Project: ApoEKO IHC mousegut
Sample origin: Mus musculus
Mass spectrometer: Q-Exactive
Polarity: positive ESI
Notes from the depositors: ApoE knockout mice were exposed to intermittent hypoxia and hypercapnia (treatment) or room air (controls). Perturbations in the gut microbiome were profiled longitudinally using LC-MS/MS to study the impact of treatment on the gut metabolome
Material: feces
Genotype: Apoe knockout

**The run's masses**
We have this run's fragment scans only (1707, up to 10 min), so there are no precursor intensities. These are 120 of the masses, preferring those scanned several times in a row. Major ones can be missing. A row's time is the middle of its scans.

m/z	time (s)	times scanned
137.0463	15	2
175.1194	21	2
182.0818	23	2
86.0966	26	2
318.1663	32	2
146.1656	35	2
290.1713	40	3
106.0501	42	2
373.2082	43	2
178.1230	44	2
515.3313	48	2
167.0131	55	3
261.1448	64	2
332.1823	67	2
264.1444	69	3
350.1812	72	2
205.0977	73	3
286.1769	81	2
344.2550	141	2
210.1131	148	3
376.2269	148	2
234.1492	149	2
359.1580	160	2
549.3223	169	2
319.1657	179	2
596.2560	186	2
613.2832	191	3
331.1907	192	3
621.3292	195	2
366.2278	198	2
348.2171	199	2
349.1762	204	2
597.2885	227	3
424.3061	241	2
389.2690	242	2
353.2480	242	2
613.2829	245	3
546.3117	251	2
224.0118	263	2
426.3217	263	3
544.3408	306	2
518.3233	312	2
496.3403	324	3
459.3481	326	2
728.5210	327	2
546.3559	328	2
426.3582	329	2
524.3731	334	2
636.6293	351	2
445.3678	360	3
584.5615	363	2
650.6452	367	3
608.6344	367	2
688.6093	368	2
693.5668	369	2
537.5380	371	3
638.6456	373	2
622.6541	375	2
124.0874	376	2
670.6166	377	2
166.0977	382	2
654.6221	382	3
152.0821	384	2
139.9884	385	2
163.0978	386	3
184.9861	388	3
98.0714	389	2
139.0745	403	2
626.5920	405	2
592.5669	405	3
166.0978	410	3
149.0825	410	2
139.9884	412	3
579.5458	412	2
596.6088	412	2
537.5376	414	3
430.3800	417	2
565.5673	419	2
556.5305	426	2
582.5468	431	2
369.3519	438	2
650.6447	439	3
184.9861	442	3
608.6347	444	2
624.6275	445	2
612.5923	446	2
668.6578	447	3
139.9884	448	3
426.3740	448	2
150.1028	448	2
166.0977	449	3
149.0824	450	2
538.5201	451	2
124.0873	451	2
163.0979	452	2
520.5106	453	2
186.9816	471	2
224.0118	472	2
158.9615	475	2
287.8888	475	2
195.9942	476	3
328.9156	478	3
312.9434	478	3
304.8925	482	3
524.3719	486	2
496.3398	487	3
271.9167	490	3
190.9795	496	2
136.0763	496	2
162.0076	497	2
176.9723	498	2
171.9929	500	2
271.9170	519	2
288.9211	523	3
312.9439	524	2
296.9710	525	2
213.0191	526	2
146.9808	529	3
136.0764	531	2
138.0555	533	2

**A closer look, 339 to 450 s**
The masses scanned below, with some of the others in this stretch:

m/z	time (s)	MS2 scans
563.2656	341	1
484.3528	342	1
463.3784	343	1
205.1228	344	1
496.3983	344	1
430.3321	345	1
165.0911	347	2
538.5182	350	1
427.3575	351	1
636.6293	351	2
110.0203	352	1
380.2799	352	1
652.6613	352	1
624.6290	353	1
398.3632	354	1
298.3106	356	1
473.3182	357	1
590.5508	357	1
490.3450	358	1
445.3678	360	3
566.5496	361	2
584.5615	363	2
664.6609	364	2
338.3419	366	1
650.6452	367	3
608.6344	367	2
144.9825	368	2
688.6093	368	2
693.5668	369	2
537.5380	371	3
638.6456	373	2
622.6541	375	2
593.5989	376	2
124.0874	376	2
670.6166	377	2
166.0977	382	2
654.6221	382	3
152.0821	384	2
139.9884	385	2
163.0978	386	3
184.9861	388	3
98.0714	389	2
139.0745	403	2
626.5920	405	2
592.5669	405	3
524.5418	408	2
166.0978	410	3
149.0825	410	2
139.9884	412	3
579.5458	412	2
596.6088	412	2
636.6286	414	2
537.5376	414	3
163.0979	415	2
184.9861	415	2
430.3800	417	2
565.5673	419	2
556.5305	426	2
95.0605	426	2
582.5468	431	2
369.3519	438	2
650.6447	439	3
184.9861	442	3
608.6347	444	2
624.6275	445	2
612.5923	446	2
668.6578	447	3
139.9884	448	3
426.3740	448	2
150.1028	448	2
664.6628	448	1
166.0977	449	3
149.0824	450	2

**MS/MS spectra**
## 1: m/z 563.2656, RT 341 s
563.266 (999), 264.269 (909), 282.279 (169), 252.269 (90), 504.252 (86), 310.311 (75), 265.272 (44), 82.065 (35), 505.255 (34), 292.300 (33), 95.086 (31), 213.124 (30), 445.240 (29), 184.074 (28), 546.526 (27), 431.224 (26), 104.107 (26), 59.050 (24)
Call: Ranked ion formulas (unconfirmed): C21H43N2O15+, score 0.55. The first would be C21H42N2O15 as [M+H]+. Under C21H43N2O15+: fragments: 282.279 C18H36NO+, 264.269 C18H34N+, 252.269 C17H34N+. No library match.

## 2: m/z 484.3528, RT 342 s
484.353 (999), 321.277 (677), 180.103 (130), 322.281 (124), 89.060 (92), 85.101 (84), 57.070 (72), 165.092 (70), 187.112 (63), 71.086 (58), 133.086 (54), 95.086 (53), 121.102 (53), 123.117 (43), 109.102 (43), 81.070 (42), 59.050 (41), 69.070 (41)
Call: Small ions: 165.092 C10H13O2+, 133.086 C6H13O3+, 123.117 C9H15+, 121.102 C9H13+, 109.102 C8H13+, 95.086 C7H11+, 89.060 C4H9O2+, 85.101 C6H13+, 81.070 C6H9+, 71.086 C5H11+, 69.070 C5H9+, 59.050 C3H7O+, 57.070 C4H9+. No formula scored well. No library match.

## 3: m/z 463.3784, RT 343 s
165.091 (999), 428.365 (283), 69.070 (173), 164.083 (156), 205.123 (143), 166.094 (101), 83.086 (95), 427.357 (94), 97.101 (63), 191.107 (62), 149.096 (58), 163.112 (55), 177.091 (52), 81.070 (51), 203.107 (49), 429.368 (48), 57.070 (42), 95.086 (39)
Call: Tentatively Cc1c(C)c2c(c(C)c1O)CCC(C)(CCCC(C)CCCC(C)(O)CCCC(C)(C)O)O2 or a related isomer (C29H50O4, [M+H]+). Estimated probability 0.51. Class: Prenol lipids.
Structure candidates for C29H50O4 [M+H]+, most likely first:
Cc1c(C)c2c(c(C)c1O)CCC(C)(CCCC(C)CCCC(C)(O)CCCC(C)(C)O)O2: 0.15
Cc1c(C)c2c(c(C)c1O)CCC(C)(CCCC(C)CC(O)CC(C)CCCC(C)(C)O)O2: 0.05
something else: 0.80
Peak formulas, by exact mass:
57.070 C4H9+
69.070 C5H9+
81.070 C6H9+
83.086 C6H11+
97.101 C7H13+
149.096 C10H13O+
163.112 C11H15O+
164.083 C10H12O2+•
165.091 C10H13O2+
177.091 C11H13O2+
191.107 C12H15O2+
203.107 C13H15O2+
205.123 C13H17O2+
427.357 C29H47O2+ loss of 2 H2O
428.365 C29H48O2+•

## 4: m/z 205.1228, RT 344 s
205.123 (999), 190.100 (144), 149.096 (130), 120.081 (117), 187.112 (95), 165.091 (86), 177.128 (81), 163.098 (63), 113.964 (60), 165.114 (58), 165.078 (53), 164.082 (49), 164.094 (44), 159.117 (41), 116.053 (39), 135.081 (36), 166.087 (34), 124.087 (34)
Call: Neutral losses: H2O to 187.112, CO to 177.128, CH2O2 to 159.117. Small ions: 159.117 C12H15+, 149.096 C10H13O+, 135.081 C9H11O+. No formula scored well. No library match.

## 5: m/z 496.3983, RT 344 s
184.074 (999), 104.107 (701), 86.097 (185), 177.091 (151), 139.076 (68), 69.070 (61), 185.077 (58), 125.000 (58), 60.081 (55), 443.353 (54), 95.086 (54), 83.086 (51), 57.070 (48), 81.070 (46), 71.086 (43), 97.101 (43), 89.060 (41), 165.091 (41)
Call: Small ions: 139.076 C8H11O2+, 104.107 C5H14NO+, 95.086 C7H11+, 86.097 C5H12N+, 83.086 C6H11+, 69.070 C5H9+, 60.081 C3H10N+. Possible markers: 104.107 (choline). No formula scored well. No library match.

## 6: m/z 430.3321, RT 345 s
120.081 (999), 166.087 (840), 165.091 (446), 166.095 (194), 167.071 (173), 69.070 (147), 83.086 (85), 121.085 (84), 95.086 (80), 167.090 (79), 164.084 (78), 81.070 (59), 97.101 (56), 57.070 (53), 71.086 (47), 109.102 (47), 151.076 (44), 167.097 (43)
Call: Tentatively the lipid FA 18:1 amide of phenylalanine (C27H43NO3, [M+H]+). Estimated probability 0.51.
Peak formulas, by exact mass:
57.070 C4H9+
69.070 C5H9+
71.086 C5H11+
81.070 C6H9+
83.086 C6H11+
95.086 C7H11+
97.101 C7H13+
109.102 C8H13+
120.081 C8H10N+
151.076 C9H11O2+
165.091 C10H13O2+
166.087 C9H12NO2+
167.071 C9H11O3+

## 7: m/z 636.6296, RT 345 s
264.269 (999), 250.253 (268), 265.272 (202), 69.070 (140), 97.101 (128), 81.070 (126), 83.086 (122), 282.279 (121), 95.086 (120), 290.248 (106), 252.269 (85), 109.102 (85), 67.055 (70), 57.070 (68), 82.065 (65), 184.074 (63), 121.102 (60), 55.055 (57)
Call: [M+H]+ of Cer 18:1;O2/23:0, C41H81NO3 (rule-based lipid annotation).
Peak formulas, by exact mass:
55.055 C4H7+
57.070 C4H9+
67.055 C5H7+
69.070 C5H9+
81.070 C6H9+
82.065 C5H8N+
83.086 C6H11+
95.086 C7H11+
97.101 C7H13+
109.102 C8H13+
121.102 C9H13+
250.253 C17H32N+
252.269 C17H34N+
264.269 C18H34N+
282.279 C18H36NO+
290.248 C19H32NO+

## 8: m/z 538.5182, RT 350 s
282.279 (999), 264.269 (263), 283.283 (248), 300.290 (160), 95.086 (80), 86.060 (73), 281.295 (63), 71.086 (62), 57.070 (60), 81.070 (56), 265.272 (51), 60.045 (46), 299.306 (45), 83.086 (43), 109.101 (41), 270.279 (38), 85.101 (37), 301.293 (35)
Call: Composition C34H68NO3+; not identified further. Estimated probability 1.00. Class: Sphingolipids.
Peak formulas, by exact mass:
57.070 C4H9+
60.045 C2H6NO+
71.086 C5H11+
81.070 C6H9+
83.086 C6H11+
86.060 C4H8NO+
95.086 C7H11+
109.101 C8H13+
264.269 C18H34N+
282.279 C18H36NO+
300.290 C18H38NO2+

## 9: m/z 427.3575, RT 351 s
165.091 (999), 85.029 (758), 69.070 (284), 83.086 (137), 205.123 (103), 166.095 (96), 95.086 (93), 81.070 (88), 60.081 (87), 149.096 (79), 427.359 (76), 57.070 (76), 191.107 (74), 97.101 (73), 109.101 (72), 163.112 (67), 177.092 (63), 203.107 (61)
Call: Best ion formula, uncertain: C29H47O2+. Estimated probability 0.63.
Peak formulas, by exact mass:
57.070 C4H9+
69.070 C5H9+
81.070 C6H9+
83.086 C6H11+
85.029 C4H5O2+
95.086 C7H11+
97.101 C7H13+
109.101 C8H13+
149.096 C10H13O+
163.112 C11H15O+
165.091 C10H13O2+
177.092 C11H13O2+
191.107 C12H15O2+
203.107 C13H15O2+
205.123 C13H17O2+
427.359 precursor

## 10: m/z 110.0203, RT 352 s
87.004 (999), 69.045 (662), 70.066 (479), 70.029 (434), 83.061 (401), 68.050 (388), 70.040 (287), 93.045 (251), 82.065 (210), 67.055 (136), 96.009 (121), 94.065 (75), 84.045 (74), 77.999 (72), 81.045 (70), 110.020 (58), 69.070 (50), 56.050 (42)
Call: Small ions: 70.029 C3H4NO+. No formula scored well. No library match.

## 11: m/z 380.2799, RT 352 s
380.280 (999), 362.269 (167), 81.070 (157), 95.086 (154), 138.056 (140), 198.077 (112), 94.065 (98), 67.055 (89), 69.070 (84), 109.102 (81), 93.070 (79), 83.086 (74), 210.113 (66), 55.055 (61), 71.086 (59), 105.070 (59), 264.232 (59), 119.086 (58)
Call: Composition C22H38NO4+; not identified further. Estimated probability 0.97.
Peak formulas, by exact mass:
55.055 C4H7+
67.055 C5H7+
69.070 C5H9+
71.086 C5H11+
81.070 C6H9+
83.086 C6H11+
93.070 C7H9+
94.065 C6H8N+
95.086 C7H11+
105.070 C8H9+
109.102 C8H13+
119.086 C9H11+
138.056 C7H8NO2+
198.077 C9H12NO4+
210.113 C11H16NO3+
264.232 C17H30NO+
362.269 C22H36NO3+ loss of H2O
380.280 precursor

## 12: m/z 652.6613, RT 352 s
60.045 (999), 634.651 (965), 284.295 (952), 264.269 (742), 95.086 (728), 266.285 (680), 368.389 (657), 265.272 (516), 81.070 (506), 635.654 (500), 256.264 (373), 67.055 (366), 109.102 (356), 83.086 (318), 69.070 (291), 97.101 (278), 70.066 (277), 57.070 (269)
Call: C42H86NO3+; most likely C42H85NO3 as [M+H]+. No structure assigned. Estimated probability 0.96. Class: Sphingolipids.
Peak formulas, by exact mass:
57.070 C4H9+
60.045 C2H6NO+
67.055 C5H7+
69.070 C5H9+
70.066 C4H8N+
81.070 C6H9+
83.086 C6H11+
95.086 C7H11+
97.101 C7H13+
109.102 C8H13+
256.264 C16H34NO+
264.269 C18H34N+
266.285 C18H36N+
284.295 C18H38NO+
368.389 C24H50NO+
634.651 C42H84NO2+ loss of H2O

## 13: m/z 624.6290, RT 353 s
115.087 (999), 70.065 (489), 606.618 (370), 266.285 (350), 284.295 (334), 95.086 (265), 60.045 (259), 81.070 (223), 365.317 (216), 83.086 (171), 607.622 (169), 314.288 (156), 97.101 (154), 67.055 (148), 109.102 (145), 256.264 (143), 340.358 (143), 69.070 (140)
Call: Composition C40H82NO3+; not identified further. Estimated probability 0.96. Class: Sphingolipids.
Peak formulas, by exact mass:
60.045 C2H6NO+
67.055 C5H7+
69.070 C5H9+
70.065 C4H8N+
81.070 C6H9+
83.086 C6H11+
95.086 C7H11+
97.101 C7H13+
109.102 C8H13+
256.264 C16H34NO+
266.285 C18H36N+
284.295 C18H38NO+
340.358 C22H46NO+
606.618 C40H80NO2+ loss of H2O

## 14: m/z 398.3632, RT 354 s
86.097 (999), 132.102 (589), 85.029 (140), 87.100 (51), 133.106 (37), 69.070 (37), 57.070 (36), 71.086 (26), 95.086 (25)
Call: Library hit: CCCCCCCCCCCCCCCCCC(=O)NC(CC(C)C)C(=O)O; C24H47NO3; [M+H]+. Branching and double-bond position are not determined by this spectrum.
Peak formulas, by exact mass:
86.097 C5H12N+
95.086 C7H11+
132.102 C6H14NO2+

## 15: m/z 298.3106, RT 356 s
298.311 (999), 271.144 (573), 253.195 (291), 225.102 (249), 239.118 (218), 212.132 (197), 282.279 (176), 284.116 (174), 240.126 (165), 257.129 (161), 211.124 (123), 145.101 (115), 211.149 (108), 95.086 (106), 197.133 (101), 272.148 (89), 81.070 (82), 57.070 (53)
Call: Best ion formula, uncertain: C19H40NO+. This scan alone may not settle the call. Much of the strong signal is not assigned to this ion.

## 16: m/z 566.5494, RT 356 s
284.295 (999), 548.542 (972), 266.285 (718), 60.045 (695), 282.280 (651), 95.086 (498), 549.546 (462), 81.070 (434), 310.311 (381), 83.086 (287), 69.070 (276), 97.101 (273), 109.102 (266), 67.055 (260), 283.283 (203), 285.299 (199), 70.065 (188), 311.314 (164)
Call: Composition C36H72NO3+; not identified further. Estimated probability 0.97. Class: Sphingolipids. This scan alone may not settle the call.
Peak formulas, by exact mass:
60.045 C2H6NO+
67.055 C5H7+
69.070 C5H9+
70.065 C4H8N+
81.070 C6H9+
83.086 C6H11+
95.086 C7H11+
97.101 C7H13+
109.102 C8H13+
266.285 C18H36N+
282.280 C18H36NO+
284.295 C18H38NO+
310.311 C20H40NO+
548.542 C36H70NO2+ loss of H2O

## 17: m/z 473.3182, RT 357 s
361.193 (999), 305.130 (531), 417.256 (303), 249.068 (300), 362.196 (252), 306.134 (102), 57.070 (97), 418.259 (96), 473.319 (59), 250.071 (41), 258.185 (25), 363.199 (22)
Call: C29H46O3P+; most likely C29H45O3P as [M+H]+. No structure assigned. Estimated probability 0.94. Class: Benzene and substituted derivatives.
Structure candidates for C29H45O3P [M+H]+, most likely first:
CC(C)(C)c1ccc(OP(C)(=O)Oc2ccc(C(C)(C)C)cc2C(C)(C)C)c(C(C)(C)C)c1: 0.25
bis(2,4-ditert-butylphenyl) methyl phosphite, COP(Oc1ccc(C(C)(C)C)cc1C(C)(C)C)Oc1ccc(C(C)(C)C)cc1C(C)(C)C: 0.14
Cc1cc(C(C)(C)C)c(OP(O)Oc2ccc(C(C)(C)C)cc2C(C)(C)C)c(C(C)(C)C)c1: 0.11
something else: 0.50
Peak formulas, by exact mass:
57.070 C4H9+
249.068 C13H14O3P+
305.130 C17H22O3P+
361.193 C21H30O3P+
417.256 C25H38O3P+ loss of C4H8
473.319 precursor

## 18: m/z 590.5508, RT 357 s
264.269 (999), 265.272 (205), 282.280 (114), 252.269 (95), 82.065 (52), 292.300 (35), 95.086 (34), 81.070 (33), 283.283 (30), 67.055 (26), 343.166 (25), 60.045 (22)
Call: [M+H]+ of Cer 18:1;O2/20:2, C38H71NO3 (rule-based lipid annotation).
Peak formulas, by exact mass:
82.065 C5H8N+
252.269 C17H34N+
264.269 C18H34N+
282.280 C18H36NO+

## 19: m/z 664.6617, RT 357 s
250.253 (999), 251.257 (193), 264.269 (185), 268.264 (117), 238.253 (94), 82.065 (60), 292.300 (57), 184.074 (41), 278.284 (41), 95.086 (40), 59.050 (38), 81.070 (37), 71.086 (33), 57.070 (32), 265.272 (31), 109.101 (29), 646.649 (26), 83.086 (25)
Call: C43H86NO3+; most likely C43H85NO3 as [M+H]+. No structure assigned. Estimated probability 0.99.
Peak formulas, by exact mass:
82.065 C5H8N+
238.253 C16H32N+
250.253 C17H32N+
264.269 C18H34N+
268.264 C17H34NO+
278.284 C19H36N+
292.300 C20H38N+

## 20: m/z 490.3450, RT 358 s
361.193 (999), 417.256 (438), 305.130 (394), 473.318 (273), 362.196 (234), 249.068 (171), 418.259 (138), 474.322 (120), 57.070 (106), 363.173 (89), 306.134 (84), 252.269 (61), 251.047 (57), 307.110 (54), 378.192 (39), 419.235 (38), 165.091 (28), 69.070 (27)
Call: Appears at about the same time as scan 17, and together they fit one molecule, C29H45O3P, as [M+H]+ there and [M+NH4]+ here. That would make the ion C29H49NO3P+.
Structure candidates for C29H45O3P [M+NH4]+, most likely first:
bis(2,4-ditert-butylphenyl) methyl phosphite, COP(Oc1ccc(C(C)(C)C)cc1C(C)(C)C)Oc1ccc(C(C)(C)C)cc1C(C)(C)C: 0.29
CC(C)(C)c1ccc(OP(C)(=O)Oc2ccc(C(C)(C)C)cc2C(C)(C)C)c(C(C)(C)C)c1: 0.08
something else: 0.63
Peak formulas, by exact mass:
57.070 C4H9+
249.068 C13H14O3P+
252.269 C17H34N+
305.130 C17H22O3P+
361.193 C21H30O3P+
417.256 C25H38O3P+ loss of C4H11N
473.318 C29H46O3P+ loss of NH3

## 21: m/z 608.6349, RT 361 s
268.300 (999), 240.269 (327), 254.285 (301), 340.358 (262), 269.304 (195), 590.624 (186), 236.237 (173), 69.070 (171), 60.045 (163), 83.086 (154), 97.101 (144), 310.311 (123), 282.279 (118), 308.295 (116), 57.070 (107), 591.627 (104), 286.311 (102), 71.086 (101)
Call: Best ion formula, uncertain: C40H82NO2+. This scan alone may not settle the call. Estimated probability 0.71.
Peak formulas, by exact mass:
57.070 C4H9+
60.045 C2H6NO+
69.070 C5H9+
71.086 C5H11+
83.086 C6H11+
97.101 C7H13+
236.237 C16H30N+
240.269 C16H34N+
254.285 C17H36N+
268.300 C18H38N+
282.279 C18H36NO+
286.311 C18H40NO+
308.295 C20H38NO+
310.311 C20H40NO+
340.358 C22H46NO+
590.624 C40H80NO+ loss of H2O

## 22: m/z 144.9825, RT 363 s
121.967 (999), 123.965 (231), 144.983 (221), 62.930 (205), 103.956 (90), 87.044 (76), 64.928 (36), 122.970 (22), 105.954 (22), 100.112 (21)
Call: Likely inorganic or metal-containing ion. Estimated probability 0.80.

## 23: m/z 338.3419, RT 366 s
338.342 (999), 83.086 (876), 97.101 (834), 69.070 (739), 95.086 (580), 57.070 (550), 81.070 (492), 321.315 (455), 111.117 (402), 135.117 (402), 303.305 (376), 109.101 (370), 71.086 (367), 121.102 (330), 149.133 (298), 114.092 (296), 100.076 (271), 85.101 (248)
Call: C22H44NO+; most likely C22H43NO as [M+H]+. No structure assigned. Estimated probability 0.95. Class: Fatty Acyls.
Peak formulas, by exact mass:
57.070 C4H9+
69.070 C5H9+
71.086 C5H11+
81.070 C6H9+
83.086 C6H11+
85.101 C6H13+
95.086 C7H11+
97.101 C7H13+
100.076 C5H10NO+
109.101 C8H13+
111.117 C8H15+
114.092 C6H12NO+
121.102 C9H13+
135.117 C10H15+
149.133 C11H17+
303.305 C22H39+ loss of H2O + NH3
321.315 C22H41O+ loss of NH3
338.342 precursor

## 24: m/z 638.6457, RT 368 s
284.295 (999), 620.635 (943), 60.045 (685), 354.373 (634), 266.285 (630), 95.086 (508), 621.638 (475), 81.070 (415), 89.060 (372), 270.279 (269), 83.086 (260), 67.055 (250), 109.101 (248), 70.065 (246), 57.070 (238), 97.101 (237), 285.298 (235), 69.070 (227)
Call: Tentatively the lipid Cer 41:0;O2 (C41H83NO3, [M+H]+). Estimated probability 0.62.
Peak formulas, by exact mass:
57.070 C4H9+
60.045 C2H6NO+
67.055 C5H7+
69.070 C5H9+
70.065 C4H8N+
81.070 C6H9+
83.086 C6H11+
95.086 C7H11+
97.101 C7H13+
109.101 C8H13+
266.285 C18H36N+
270.279 C17H36NO+
284.295 C18H38NO+
354.373 C23H48NO+
620.635 C41H82NO2+ loss of H2O

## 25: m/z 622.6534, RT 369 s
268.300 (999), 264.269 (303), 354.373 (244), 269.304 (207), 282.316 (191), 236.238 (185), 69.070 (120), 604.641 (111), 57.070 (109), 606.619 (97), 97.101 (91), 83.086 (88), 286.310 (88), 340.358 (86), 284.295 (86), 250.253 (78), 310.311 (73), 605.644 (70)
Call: Small ions: 97.101 C7H13+, 83.086 C6H11+, 69.070 C5H9+, 57.070 C4H9+. No formula scored well. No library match.

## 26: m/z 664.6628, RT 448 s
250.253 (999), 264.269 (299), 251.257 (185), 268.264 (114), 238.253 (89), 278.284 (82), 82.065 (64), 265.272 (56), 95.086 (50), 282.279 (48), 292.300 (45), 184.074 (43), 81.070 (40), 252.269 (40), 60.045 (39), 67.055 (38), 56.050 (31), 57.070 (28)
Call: C43H86NO3+; most likely C43H85NO3 as [M+H]+. No structure assigned. Estimated probability 0.99.
Peak formulas, by exact mass:
82.065 C5H8N+
95.086 C7H11+
238.253 C16H32N+
250.253 C17H32N+
264.269 C18H34N+
268.264 C17H34NO+
278.284 C19H36N+
282.279 C18H36NO+
292.300 C20H38N+

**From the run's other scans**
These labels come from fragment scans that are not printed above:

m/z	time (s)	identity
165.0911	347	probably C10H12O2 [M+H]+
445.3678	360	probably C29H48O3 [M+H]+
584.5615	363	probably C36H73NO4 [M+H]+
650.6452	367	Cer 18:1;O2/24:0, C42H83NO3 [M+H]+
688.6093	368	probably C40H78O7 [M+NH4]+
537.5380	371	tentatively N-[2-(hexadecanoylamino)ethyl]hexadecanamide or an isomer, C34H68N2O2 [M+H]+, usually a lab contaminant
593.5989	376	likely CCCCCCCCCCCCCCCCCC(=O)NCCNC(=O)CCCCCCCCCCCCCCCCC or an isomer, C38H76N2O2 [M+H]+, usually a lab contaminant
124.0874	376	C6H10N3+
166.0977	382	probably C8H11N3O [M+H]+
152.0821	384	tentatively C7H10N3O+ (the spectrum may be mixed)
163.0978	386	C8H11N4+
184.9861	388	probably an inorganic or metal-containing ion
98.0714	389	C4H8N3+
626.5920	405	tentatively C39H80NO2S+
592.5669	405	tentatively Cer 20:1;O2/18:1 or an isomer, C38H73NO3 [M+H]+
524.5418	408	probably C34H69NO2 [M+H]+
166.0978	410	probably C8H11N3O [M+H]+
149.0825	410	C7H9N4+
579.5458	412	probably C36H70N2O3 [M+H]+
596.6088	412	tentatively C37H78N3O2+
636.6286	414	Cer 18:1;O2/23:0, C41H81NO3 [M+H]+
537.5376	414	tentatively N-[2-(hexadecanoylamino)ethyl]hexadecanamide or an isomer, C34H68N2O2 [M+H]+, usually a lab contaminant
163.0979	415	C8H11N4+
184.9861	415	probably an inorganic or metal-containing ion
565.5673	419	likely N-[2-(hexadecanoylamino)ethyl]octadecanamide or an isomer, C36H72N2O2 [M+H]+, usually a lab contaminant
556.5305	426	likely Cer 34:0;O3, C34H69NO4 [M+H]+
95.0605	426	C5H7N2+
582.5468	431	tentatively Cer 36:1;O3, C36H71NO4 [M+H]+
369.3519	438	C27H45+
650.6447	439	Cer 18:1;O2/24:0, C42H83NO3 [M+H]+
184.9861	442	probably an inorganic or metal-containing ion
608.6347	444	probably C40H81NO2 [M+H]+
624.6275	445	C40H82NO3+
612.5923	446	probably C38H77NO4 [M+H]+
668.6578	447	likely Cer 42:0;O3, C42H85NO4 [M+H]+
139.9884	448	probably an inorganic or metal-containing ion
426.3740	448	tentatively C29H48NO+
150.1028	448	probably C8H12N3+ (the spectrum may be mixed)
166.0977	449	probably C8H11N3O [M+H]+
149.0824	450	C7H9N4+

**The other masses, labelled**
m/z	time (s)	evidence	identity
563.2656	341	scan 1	no label
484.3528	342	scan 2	no label
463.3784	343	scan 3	tentatively Cc1c(C)c2c(c(C)c1O)CCC(C)(CCCC(C)CCCC(C)(O)CCCC(C)(C)O)O2 or an isomer, C29H50O4 [M+H]+
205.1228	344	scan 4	no label
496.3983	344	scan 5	no label
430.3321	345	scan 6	tentatively FA 18:1 amide of phenylalanine, C27H43NO3 [M+H]+
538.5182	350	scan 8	C34H68NO3+
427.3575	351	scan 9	tentatively C29H47O2+
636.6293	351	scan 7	Cer 18:1;O2/23:0, C41H81NO3 [M+H]+
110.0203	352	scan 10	no label
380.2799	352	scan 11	C22H38NO4+
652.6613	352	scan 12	probably C42H85NO3 [M+H]+
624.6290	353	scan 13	C40H82NO3+
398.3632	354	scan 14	putatively CCCCCCCCCCCCCCCCCC(=O)NC(CC(C)C)C(=O)O or an isomer, C24H47NO3 [M+H]+
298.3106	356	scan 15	tentatively C19H40NO+ (the spectrum may be mixed)
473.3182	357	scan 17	probably C29H45O3P [M+H]+
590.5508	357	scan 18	Cer 18:1;O2/20:2, C38H71NO3 [M+H]+
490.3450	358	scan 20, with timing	probably [M+NH4]+ of the molecule that gives 473.3182 (C29H45O3P)
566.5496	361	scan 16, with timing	probably [M+H-H2O]+ of the molecule that gives 584.5615 (C36H73NO4)
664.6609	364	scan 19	probably C43H85NO3 [M+H]+
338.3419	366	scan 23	probably C22H43NO [M+H]+
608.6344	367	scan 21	tentatively C40H82NO2+
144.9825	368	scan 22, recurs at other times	probably an inorganic or metal-containing ion (perhaps background, or a peak's tail)
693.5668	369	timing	probably [M+Na]+ of the molecule that gives 688.6093 (C40H78O7)
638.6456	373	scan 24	tentatively Cer 41:0;O2, C41H83NO3 [M+H]+
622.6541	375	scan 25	no label
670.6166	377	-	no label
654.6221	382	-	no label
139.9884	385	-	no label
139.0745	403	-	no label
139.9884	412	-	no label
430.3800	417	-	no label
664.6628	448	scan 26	probably C43H85NO3 [M+H]+

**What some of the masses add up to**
- At 357 s, 2 masses probably come from one molecule, C29H45O3P: 473.3182 [M+H]+ and 490.3450 [M+NH4]+.
- At 363 s, 2 masses probably come from one molecule, C36H73NO4: 584.5615 [M+H]+ and 566.5496 [M+H-H2O]+.
- At 368 s, 2 masses probably come from one molecule, C40H78O7: 688.6093 [M+NH4]+ and 693.5668 [M+Na]+.